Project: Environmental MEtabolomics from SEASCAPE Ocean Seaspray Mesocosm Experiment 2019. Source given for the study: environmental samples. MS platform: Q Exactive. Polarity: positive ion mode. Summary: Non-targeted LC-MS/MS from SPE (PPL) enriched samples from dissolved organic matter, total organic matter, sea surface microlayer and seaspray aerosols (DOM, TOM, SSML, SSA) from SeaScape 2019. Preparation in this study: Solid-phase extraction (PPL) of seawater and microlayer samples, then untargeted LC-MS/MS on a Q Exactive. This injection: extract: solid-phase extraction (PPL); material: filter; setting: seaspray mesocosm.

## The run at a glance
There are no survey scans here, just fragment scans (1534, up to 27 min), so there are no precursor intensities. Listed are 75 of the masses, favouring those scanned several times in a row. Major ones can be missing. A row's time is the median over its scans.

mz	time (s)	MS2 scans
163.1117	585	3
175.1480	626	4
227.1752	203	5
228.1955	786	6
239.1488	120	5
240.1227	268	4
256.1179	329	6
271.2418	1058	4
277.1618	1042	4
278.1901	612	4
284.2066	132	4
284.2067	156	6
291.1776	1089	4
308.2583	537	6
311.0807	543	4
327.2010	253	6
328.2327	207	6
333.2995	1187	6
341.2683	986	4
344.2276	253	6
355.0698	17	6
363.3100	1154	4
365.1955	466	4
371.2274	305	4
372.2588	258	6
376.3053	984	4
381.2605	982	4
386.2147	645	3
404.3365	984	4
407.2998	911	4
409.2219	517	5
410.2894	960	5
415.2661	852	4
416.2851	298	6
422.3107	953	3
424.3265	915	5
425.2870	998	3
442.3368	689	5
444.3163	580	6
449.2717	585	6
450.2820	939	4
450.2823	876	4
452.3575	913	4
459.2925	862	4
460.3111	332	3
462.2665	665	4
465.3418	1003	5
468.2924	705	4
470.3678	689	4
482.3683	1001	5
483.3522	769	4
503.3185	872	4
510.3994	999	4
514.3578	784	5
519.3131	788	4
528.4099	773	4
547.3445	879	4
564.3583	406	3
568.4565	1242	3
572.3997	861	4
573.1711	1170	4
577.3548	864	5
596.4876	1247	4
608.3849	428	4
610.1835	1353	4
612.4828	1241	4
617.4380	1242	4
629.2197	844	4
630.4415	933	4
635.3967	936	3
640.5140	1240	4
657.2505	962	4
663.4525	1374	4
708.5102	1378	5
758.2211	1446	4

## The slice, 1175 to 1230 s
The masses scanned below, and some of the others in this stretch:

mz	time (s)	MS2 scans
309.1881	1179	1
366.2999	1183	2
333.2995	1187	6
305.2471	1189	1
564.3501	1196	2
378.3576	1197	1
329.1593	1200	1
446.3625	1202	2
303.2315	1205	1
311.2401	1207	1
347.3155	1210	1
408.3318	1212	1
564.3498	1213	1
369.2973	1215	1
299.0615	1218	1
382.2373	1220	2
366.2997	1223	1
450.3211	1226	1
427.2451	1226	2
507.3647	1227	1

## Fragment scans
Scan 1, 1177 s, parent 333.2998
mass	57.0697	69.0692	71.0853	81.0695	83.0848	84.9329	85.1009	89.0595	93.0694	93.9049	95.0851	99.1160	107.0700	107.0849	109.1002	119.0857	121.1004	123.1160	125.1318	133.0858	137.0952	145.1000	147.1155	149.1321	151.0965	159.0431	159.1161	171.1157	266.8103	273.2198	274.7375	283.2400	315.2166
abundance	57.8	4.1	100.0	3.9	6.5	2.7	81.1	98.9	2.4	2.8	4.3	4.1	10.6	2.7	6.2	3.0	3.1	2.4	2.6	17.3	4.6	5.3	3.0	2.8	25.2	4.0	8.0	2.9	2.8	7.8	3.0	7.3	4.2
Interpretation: [M+H]+ of C19H40O4; a weak lead is 2-[2-(2-tridecoxyethoxy)ethoxy]ethanol, CCCCCCCCCCCCCOCCOCCOCCO or something close to it. Confidence 0.62. Likely class: Organooxygen compounds.
Fragment ions: 57.0697: C4H9+; 69.0692: C5H9+; 71.0853: C5H11+; 83.0848: C6H11+; 85.1009: C6H13+; 95.0851: C7H11+; 99.1160: C7H15+; 107.0700: C4H11O3+; 109.1002: C8H13+; 137.0952: C9H13O+; 151.0965: C6H15O4+

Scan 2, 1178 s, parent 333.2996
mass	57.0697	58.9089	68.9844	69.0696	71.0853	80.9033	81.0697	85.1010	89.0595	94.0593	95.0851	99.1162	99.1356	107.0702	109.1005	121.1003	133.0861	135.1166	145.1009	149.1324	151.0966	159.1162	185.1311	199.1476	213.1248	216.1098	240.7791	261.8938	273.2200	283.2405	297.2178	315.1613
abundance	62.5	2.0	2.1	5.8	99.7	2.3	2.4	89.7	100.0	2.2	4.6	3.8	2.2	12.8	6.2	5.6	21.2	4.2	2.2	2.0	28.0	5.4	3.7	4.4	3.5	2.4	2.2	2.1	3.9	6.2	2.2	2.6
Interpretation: [M+H]+ of C19H40O4; a weak lead is 2-[2-(2-tridecoxyethoxy)ethoxy]ethanol, CCCCCCCCCCCCCOCCOCCOCCO or something close to it. Confidence 0.63.
Fragment ions: 57.0697: C4H9+; 69.0696: C5H9+; 71.0853: C5H11+; 85.1010: C6H13+; 95.0851: C7H11+; 107.0702: C4H11O3+; 109.1005: C8H13+; 121.1003: C9H13+; 135.1166: C10H15+; 151.0966: C6H15O4+

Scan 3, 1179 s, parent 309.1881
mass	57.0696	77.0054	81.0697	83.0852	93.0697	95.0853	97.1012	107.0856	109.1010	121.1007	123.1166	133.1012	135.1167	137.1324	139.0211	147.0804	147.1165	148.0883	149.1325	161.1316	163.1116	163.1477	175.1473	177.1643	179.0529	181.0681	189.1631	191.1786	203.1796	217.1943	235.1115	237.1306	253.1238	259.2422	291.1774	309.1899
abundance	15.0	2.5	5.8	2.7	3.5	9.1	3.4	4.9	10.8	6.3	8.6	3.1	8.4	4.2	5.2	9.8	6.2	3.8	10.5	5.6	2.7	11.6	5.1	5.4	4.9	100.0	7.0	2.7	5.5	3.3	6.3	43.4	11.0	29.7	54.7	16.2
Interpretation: Ion formula probably C18H29O2S+. Confidence 0.82.
Fragment ions: 57.0696: C4H9+; 81.0697: C6H9+; 95.0853: C7H11+; 107.0856: C8H11+; 109.1010: C8H13+; 121.1007: C9H13+; 123.1166: C9H15+; 135.1167: C10H15+; 137.1324: C10H17+; 139.0211: C7H7OS+; 147.0804: C10H11O+; 147.1165: C11H15+; 149.1325: C11H17+; 161.1316: C12H17+; 163.1477: C12H19+; 175.1473: C13H19+; 177.1643: C13H21+; 179.0529: C10H11OS+; 181.0681: C10H13OS+; 189.1631: C14H21+; 203.1796: C15H23+; 237.1306: C14H21OS+ (C4H8O lost); 291.1774: C18H27OS+ (H2O lost); 309.1899: C18H29O2S+ precursor

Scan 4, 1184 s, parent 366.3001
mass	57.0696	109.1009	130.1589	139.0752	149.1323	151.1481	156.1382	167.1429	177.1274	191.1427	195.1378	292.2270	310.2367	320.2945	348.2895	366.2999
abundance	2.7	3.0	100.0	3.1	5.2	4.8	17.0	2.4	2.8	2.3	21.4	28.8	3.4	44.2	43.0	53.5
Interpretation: Ion C22H40NO3+, likely [M+H]+ of C22H39NO3; structure open. Confidence 0.91.
Fragment ions: 130.1589: C8H20N+; 149.1323: C11H17+; 151.1481: C11H19+; 156.1382: C9H18NO+; 195.1378: C12H19O2+; 292.2270: C18H30NO2+ (C4H10O lost); 320.2945: C21H38NO+ (CH2O2 lost); 348.2895: C22H38NO2+ (H2O lost); 366.2999: C22H40NO3+ precursor

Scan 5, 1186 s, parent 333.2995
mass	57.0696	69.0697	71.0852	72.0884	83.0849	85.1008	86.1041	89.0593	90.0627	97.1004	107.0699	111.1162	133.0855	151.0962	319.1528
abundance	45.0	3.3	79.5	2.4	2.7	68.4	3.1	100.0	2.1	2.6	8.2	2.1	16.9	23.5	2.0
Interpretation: [M+H]+ of C19H40O4; a weak lead is 2-[2-(2-tridecoxyethoxy)ethoxy]ethanol, CCCCCCCCCCCCCOCCOCCOCCO or something close to it. Confidence 0.64. Likely class: Organooxygen compounds.
Fragment ions: 57.0696: C4H9+; 71.0852: C5H11+; 85.1008: C6H13+; 107.0699: C4H11O3+; 151.0962: C6H15O4+

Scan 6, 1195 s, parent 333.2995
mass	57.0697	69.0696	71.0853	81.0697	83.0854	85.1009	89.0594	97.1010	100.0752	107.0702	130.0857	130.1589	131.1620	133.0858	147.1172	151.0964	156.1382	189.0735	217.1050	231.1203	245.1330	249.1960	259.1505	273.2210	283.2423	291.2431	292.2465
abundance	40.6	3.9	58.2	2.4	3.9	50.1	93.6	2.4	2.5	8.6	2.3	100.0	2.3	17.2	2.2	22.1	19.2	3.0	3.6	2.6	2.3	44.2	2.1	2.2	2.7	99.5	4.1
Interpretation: Ion formula C19H41O4+; adduct and structure open. Confidence 1.00. Likely class: Organooxygen compounds.
Fragment ions: 57.0697: C4H9+; 71.0853: C5H11+; 85.1009: C6H13+; 107.0702: C4H11O3+; 151.0964: C6H15O4+

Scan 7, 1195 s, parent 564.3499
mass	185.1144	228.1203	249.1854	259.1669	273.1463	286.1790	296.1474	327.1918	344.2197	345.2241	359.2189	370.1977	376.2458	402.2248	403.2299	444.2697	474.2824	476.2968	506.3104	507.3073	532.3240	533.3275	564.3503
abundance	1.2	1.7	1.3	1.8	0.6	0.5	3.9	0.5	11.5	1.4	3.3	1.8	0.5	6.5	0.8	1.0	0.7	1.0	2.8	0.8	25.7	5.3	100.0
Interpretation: Ion C29H51NNaO8+, likely [M+Na]+ of C29H51NO8; structure open. Confidence 0.95.
Fragment ions: 185.1144: C8H18NaO3+; 228.1203: C9H19NNaO4+; 249.1854: C16H25O2+; 259.1669: C15H24NaO2+; 344.2197: C19H31NNaO3+; 359.2189: C20H32NaO4+; 402.2248: C21H33NNaO5+; 476.2968: C25H43NNaO6+ (C4H8O2 lost); 532.3240: C28H47NNaO7+ (CH4O lost); 564.3503: C29H51NNaO8+ precursor

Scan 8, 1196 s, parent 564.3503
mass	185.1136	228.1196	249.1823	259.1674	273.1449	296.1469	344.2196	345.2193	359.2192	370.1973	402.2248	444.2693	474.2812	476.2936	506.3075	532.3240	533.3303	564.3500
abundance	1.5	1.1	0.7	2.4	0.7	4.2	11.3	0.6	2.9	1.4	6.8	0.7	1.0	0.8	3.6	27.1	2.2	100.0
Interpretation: Ion C29H51NNaO8+, likely [M+Na]+ of C29H51NO8; structure open. Confidence 0.95.
Fragment ions: 185.1136: C8H18NaO3+; 228.1196: C9H19NNaO4+; 259.1674: C15H24NaO2+; 296.1469: C13H23NNaO5+; 344.2196: C19H31NNaO3+; 359.2192: C20H32NaO4+; 402.2248: C21H33NNaO5+; 506.3075: C26H45NNaO7+ (C3H6O lost); 532.3240: C28H47NNaO7+ (CH4O lost); 564.3500: C29H51NNaO8+ precursor

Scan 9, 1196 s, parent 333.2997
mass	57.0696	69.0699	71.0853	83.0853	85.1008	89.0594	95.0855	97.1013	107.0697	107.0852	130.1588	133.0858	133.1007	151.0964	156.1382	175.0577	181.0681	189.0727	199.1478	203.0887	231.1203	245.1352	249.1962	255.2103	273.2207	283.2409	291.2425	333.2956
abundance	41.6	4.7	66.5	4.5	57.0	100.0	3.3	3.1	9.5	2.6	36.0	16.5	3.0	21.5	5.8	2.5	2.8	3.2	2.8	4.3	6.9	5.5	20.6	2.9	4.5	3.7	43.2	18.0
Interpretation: [M+H]+ of C19H40O4; a weak lead is 2-[2-(2-tridecoxyethoxy)ethoxy]ethanol, CCCCCCCCCCCCCOCCOCCOCCO or something close to it. Confidence 0.51.
Possible structures for C19H40O4 [M+H]+ (probability): 2-[2-(2-tridecoxyethoxy)ethoxy]ethanol, CCCCCCCCCCCCCOCCOCCOCCO 0.26; 2-[2-[2-(11-methyldodecoxy)ethoxy]ethoxy]ethanol, CC(C)CCCCCCCCCCOCCOCCOCCO 0.12; none of these 0.62
Fragment ions: 57.0696: C4H9+; 69.0699: C5H9+; 71.0853: C5H11+; 83.0853: C6H11+; 85.1008: C6H13+; 107.0697: C4H11O3+; 151.0964: C6H15O4+; 333.2956: C19H41O4+ precursor

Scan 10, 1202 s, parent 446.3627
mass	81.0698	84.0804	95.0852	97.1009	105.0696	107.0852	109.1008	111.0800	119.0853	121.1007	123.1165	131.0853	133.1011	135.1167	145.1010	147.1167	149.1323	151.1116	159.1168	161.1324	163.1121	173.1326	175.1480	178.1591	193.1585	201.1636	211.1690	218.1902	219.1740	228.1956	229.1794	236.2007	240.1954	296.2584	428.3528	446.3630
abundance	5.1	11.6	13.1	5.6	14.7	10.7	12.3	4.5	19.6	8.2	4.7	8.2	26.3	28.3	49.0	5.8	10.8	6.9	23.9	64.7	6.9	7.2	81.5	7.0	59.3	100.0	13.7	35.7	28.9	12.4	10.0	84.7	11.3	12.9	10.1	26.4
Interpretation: Ion formula C28H48NO3+; adduct and structure open. Confidence 0.99.
Fragment ions: 81.0698: C6H9+; 84.0804: C5H10N+; 95.0852: C7H11+; 97.1009: C7H13+; 105.0696: C8H9+; 107.0852: C8H11+; 109.1008: C8H13+; 111.0800: C7H11O+; 119.0853: C9H11+; 121.1007: C9H13+; 123.1165: C9H15+; 131.0853: C10H11+; 133.1011: C10H13+; 135.1167: C10H15+; 145.1010: C11H13+; 147.1167: C11H15+; 149.1323: C11H17+; 151.1116: C10H15O+; 159.1168: C12H15+; 161.1324: C12H17+; 163.1121: C11H15O+; 173.1326: C13H17+; 175.1480: C13H19+; 178.1591: C12H20N+; 193.1585: C13H21O+; 201.1636: C15H21+; 211.1690: C13H23O2+; 218.1902: C15H24N+; 219.1740: C15H23O+; 228.1956: C13H26NO2+; 229.1794: C13H25O3+; 236.2007: C15H26NO+; 240.1954: C14H26NO2+; 296.2584: C18H34NO2+; 428.3528: C28H46NO2+ (H2O lost); 446.3630: C28H48NO3+ precursor

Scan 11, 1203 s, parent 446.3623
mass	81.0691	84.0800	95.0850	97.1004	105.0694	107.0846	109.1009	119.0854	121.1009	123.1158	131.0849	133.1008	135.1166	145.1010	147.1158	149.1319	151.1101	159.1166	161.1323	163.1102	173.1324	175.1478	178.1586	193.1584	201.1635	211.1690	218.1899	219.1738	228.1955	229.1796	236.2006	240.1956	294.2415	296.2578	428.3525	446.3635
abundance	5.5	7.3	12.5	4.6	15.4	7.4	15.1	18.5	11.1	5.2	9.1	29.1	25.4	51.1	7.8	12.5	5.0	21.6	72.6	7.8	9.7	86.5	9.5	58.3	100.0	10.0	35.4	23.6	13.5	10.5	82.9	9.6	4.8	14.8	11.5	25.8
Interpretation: Ion formula C28H48NO3+; adduct and structure open. Confidence 0.99.
Fragment ions: 81.0691: C6H9+; 84.0800: C5H10N+; 95.0850: C7H11+; 97.1004: C7H13+; 105.0694: C8H9+; 107.0846: C8H11+; 109.1009: C8H13+; 119.0854: C9H11+; 121.1009: C9H13+; 123.1158: C9H15+; 131.0849: C10H11+; 133.1008: C10H13+; 135.1166: C10H15+; 145.1010: C11H13+; 147.1158: C11H15+; 149.1319: C11H17+; 159.1166: C12H15+; 161.1323: C12H17+; 173.1324: C13H17+; 175.1478: C13H19+; 178.1586: C12H20N+; 193.1584: C13H21O+; 201.1635: C15H21+; 211.1690: C13H23O2+; 218.1899: C15H24N+; 219.1738: C15H23O+; 228.1955: C13H26NO2+; 229.1796: C13H25O3+; 236.2006: C15H26NO+; 240.1956: C14H26NO2+; 294.2415: C18H32NO2+; 296.2578: C18H34NO2+; 428.3525: C28H46NO2+ (H2O lost); 446.3635: C28H48NO3+ precursor

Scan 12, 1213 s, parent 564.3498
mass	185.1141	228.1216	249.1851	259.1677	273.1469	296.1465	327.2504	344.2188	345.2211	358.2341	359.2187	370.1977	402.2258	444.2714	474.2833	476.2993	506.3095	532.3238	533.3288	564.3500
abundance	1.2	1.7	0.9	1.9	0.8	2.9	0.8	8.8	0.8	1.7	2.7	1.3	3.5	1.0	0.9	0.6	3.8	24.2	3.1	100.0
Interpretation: Ion C29H51NNaO8+, likely [M+Na]+ of C29H51NO8; structure open. Confidence 0.95.
Fragment ions: 185.1141: C8H18NaO3+; 296.1465: C13H23NNaO5+; 344.2188: C19H31NNaO3+; 358.2341: C20H33NNaO3+; 359.2187: C20H32NaO4+; 444.2714: C24H39NNaO5+; 532.3238: C28H47NNaO7+ (CH4O lost); 564.3500: C29H51NNaO8+ precursor

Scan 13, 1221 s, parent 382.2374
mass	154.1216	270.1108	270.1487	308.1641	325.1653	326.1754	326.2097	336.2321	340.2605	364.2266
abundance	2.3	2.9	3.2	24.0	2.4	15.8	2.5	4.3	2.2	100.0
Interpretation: Ion C24H32NO3+, likely [M+H]+ of C24H31NO3; structure open. Confidence 0.98.
Possible structures for C24H31NO3 [M+H]+ (probability): CC(C)=CC1CC(C)C2CCC(C)c3c2c1c(C)c1nc(CCC(=O)O)oc31 0.25; none of these 0.75
Fragment ions: 308.1641: C20H22NO2+ (C4H10O lost); 326.1754: C20H24NO3+ (C4H8 lost); 336.2321: C23H30NO+ (CH2O2 lost); 364.2266: C24H30NO2+ (H2O lost)

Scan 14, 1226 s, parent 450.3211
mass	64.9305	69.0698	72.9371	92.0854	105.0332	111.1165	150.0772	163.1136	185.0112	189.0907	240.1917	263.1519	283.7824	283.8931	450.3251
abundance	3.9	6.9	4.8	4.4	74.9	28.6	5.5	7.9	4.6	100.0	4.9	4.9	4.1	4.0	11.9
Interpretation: Ion formula C26H44NO5+; adduct and structure open. Confidence 0.98.
Fragment ions: 69.0698: C5H9+; 105.0332: C7H5O+; 111.1165: C8H15+; 189.0907: C12H13O2+; 450.3251: C26H44NO5+ precursor

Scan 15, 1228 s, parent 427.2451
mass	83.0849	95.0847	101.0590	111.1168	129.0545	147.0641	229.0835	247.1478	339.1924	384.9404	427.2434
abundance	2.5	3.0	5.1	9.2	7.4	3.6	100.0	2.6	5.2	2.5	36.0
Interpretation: Ion C24H36NaO5+, likely [M+Na]+ of C24H36O5; structure open. Confidence 0.88. Likely class: Benzene and substituted derivatives. This scan alone may not settle the call.
Possible structures for C24H36O5 [M+Na]+ (probability): CCCCC(CC)COC(=O)c1ccccc1C(=O)OCC(CC)CCC(C)=O (in silico) 0.07; 2-O-octanoyl 1-O-octyl benzene-1,2-dicarboxylate, CCCCCCCCOC(=O)c1ccccc1C(=O)OC(=O)CCCCCCC 0.04; none of these 0.89
Fragment ions: 101.0590: C5H9O2+; 111.1168: C8H15+; 129.0545: C6H9O3+; 229.0835: C12H14NaO3+; 339.1924: C20H28NaO3+ (C4H8O2 lost); 427.2434: C24H36NaO5+ precursor

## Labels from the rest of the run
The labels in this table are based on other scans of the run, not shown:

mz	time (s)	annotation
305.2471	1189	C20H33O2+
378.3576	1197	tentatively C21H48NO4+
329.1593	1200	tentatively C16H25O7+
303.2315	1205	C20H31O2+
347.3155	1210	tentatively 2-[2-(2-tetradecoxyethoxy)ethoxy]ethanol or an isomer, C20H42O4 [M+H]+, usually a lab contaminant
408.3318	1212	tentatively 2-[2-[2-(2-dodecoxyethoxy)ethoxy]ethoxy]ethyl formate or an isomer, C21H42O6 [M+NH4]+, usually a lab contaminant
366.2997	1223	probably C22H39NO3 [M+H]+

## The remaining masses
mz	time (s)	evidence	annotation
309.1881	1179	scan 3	tentatively C18H29O2S+
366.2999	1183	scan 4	probably C22H39NO3 [M+H]+
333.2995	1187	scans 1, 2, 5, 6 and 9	tentatively 2-[2-(2-tridecoxyethoxy)ethoxy]ethanol or an isomer, C19H40O4 [M+H]+, usually a lab contaminant
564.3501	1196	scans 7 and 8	probably C29H51NO8 [M+Na]+
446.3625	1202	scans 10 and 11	C28H48NO3+
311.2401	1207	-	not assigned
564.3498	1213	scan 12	probably C29H51NO8 [M+Na]+
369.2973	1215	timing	probably [M+Na]+ of the molecule that gives 347.3155 (tentatively 2-[2-(2-tetradecoxyethoxy)ethoxy]ethanol or an isomer), usually a lab contaminant
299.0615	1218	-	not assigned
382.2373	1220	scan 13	probably C24H31NO3 [M+H]+
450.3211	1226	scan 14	C26H44NO5+
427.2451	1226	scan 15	probably C24H36O5 [M+Na]+
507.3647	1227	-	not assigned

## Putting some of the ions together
- At 1210 s, 2 masses probably come from one molecule, tentatively 2-[2-(2-tetradecoxyethoxy)ethoxy]ethanol or an isomer (C20H42O4), usually a lab contaminant: 347.3155 [M+H]+ and 369.2973 [M+Na]+.